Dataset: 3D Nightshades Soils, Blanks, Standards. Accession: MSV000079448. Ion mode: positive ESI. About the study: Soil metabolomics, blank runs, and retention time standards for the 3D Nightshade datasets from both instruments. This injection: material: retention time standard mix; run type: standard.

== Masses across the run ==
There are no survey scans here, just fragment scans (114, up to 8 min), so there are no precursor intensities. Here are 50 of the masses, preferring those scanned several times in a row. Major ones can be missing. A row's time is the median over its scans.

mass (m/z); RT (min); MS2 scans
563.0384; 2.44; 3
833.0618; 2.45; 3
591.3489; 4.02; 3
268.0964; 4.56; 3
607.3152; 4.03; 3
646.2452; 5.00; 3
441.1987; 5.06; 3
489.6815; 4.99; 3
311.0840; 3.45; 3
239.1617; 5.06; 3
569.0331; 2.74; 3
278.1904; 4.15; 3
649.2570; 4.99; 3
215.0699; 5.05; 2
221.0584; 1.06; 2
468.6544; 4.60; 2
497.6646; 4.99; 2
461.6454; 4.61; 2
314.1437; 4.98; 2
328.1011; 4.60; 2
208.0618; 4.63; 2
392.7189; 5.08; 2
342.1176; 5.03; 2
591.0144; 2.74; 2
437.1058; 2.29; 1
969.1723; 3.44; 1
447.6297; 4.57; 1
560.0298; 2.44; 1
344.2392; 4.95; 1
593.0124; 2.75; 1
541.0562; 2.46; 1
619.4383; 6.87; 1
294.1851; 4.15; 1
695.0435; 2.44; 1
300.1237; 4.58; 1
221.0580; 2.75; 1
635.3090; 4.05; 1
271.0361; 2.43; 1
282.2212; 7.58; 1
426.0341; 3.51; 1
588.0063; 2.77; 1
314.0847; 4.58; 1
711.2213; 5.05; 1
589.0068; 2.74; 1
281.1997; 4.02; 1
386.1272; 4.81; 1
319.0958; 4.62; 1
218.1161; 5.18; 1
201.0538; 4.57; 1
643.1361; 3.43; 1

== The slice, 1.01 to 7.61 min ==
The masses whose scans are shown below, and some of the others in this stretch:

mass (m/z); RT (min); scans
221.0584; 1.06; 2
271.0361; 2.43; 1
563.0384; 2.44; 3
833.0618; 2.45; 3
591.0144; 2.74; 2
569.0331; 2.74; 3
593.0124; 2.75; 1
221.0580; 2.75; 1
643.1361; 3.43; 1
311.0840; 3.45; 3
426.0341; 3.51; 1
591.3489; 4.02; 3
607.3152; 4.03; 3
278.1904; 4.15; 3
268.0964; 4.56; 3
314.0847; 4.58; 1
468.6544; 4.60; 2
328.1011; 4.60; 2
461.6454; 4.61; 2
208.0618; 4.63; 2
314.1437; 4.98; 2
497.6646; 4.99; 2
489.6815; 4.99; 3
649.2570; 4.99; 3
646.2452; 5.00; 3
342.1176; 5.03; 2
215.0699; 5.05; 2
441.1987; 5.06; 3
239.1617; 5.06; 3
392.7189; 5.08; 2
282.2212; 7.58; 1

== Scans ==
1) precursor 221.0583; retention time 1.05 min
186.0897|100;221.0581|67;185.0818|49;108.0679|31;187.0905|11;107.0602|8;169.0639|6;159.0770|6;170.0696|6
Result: C10H10ClN4+; most likely C10H9ClN4 as [M+H]+. No structure assigned. This scan alone may not settle the call. Estimated probability 0.91.
Annotated peaks:
- m/z 107.0602 C6H7N2+ (C4H3ClN2 lost)
- m/z 170.0696 C10H8N3+ (H2ClN lost)
- m/z 185.0818 C10H9N4+ (HCl lost)
- m/z 221.0581 C10H10ClN4+ (precursor)
Possible structures for C10H9ClN4 [M+H]+ (probability):
- 4-N-(6-chloropyridazin-3-yl)benzene-1,4-diamine, Nc1ccc(Nc2ccc(Cl)nn2)cc1, p=0.26
- 4-N-(5-chloropyrimidin-2-yl)benzene-1,4-diamine, Nc1ccc(Nc2ncc(Cl)cn2)cc1, p=0.04
- Nc1ccc(Nc2nccc(Cl)n2)cc1 (in silico), p=0.03
- none of these, p=0.67

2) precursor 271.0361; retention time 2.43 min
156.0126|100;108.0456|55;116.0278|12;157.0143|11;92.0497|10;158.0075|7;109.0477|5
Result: Tentative formulas, best first: C10H11N2O5S+ 0.14. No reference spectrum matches.

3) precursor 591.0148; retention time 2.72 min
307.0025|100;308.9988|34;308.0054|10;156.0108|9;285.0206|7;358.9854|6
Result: Ion formula C20H18Cl2N8NaO4S2+; adduct and structure open.

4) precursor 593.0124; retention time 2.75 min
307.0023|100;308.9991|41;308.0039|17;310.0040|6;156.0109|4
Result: Tentative composition C20H18Cl2N8NaO4S2+. What was isolated is the M+2 isotope of that ion.

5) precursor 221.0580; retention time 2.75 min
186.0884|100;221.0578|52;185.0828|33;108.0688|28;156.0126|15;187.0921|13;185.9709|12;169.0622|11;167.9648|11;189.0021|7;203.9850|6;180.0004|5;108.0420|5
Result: C10H10ClN4+; most likely C10H9ClN4 as [M+H]+. No structure assigned. Estimated probability 0.87.
Annotated peaks:
- m/z 185.0828 C10H9N4+ (HCl lost)
- m/z 221.0578 C10H10ClN4+ (precursor)
Possible structures for C10H9ClN4 [M+H]+ (probability):
- 4-N-(6-chloropyridazin-3-yl)benzene-1,4-diamine, Nc1ccc(Nc2ccc(Cl)nn2)cc1, p=0.08
- Nc1ccc(Nc2nccc(Cl)n2)cc1 (in silico), p=0.07
- none of these, p=0.85

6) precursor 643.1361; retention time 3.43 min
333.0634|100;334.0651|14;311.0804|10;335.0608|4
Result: Tentative composition C24H28N8NaO8S2+. Estimated probability 0.79.

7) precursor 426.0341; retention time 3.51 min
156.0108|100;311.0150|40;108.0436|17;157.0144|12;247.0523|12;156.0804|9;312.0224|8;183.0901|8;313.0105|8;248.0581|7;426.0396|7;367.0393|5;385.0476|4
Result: C15H16N5O4S3+; most likely C15H15N5O4S3 as [M+H]+. No structure assigned. Estimated probability 0.85.
Annotated peaks:
- m/z 108.0436 C6H6NO+
- m/z 156.0108 C6H6NO2S+
- m/z 156.0804 C11H10N+
- m/z 247.0523 C12H11N2O2S+ (C3H5N3O2S2 lost)
- m/z 426.0396 C15H16N5O4S3+ (precursor)
Possible structures for C15H15N5O4S3 [M+H]+ (probability):
- Cc1nnc(NS(=O)(=O)c2ccc(NS(=O)(=O)c3ccc(N)cc3)cc2)s1 (in silico), p=0.23
- none of these, p=0.77

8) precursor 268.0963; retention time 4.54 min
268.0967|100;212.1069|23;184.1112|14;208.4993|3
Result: Ion formula C16H14NO3+; adduct and structure open. Estimated probability 0.95. Class: Coumarins and derivatives.
Annotated peaks:
- m/z 184.1112 C13H14N+ (C3O3 lost)
- m/z 212.1069 C14H14NO+ (C2O2 lost)
- m/z 268.0967 C16H14NO3+ (precursor)

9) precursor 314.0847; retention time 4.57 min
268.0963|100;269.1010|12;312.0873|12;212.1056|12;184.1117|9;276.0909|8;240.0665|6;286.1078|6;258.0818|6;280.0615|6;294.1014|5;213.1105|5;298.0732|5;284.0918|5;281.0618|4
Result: Tentative formulas, best first: C17H16NO3S+ 0.40. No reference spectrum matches.

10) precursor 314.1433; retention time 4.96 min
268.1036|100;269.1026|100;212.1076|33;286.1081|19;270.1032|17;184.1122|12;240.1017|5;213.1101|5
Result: Probably not a sample metabolite as such: calcium adduct ion, CaC17H24NO2+. Estimated probability 0.59.

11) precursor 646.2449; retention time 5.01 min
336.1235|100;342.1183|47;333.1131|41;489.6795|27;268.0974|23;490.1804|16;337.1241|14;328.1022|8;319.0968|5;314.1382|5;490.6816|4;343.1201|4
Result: Tentative formulas, best first: C39H36NO8+ 0.13. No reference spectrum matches.

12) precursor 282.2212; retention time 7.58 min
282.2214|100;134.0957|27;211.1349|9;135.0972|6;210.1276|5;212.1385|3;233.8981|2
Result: Tentatively N-phenyl-4-(2,4,4-trimethylpentan-2-yl)aniline, CC(C)(C)CC(C)(C)c1ccc(Nc2ccccc2)cc1 (C20H27N, [M+H]+). Estimated probability 0.57.
Annotated peaks:
- m/z 134.0957 C9H12N+ (C11H16 lost)
- m/z 210.1276 C15H16N+ (C5H12 lost)
- m/z 282.2214 C20H28N+ (precursor)
Possible structures for C20H27N [M+H]+ (probability):
- N-phenyl-4-(2,4,4-trimethylpentan-2-yl)aniline, CC(C)(C)CC(C)(C)c1ccc(Nc2ccccc2)cc1, p=0.57
- DBDPA, CC(C)(C)c1ccc(Nc2ccc(C(C)(C)C)cc2)cc1, p=0.10
- 4-(2-methylheptan-2-yl)-N-phenylaniline, CCCCCC(C)(C)c1ccc(Nc2ccccc2)cc1, p=0.06
- none of these, p=0.27

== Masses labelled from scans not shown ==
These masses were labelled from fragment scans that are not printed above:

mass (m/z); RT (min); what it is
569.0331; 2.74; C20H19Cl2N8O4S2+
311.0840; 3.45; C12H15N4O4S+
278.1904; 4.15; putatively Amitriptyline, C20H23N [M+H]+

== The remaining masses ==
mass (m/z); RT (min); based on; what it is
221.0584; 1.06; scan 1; probably C10H9ClN4 [M+H]+
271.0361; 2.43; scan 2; unassigned
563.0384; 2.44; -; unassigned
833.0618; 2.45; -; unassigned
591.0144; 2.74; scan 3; probably C20H18Cl2N8NaO4S2+
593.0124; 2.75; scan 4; perhaps an isotope peak of C20H18Cl2N8NaO4S2+
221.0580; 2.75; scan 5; probably C10H9ClN4 [M+H]+
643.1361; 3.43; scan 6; tentatively C24H28N8NaO8S2+
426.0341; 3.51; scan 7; probably C15H15N5O4S3 [M+H]+
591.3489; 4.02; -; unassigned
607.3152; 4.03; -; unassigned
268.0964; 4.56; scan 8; C16H14NO3+
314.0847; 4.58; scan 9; unassigned
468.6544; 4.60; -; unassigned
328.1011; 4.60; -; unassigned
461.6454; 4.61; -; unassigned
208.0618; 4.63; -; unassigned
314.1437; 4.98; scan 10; probably a calcium adduct ion
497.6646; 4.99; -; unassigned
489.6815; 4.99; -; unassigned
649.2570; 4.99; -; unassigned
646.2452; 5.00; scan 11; unassigned
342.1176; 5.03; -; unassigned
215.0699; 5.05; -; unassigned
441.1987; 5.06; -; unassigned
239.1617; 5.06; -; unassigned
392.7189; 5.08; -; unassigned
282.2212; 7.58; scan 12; tentatively N-phenyl-4-(2,4,4-trimethylpentan-2-yl)aniline, C20H27N [M+H]+, usually a lab contaminant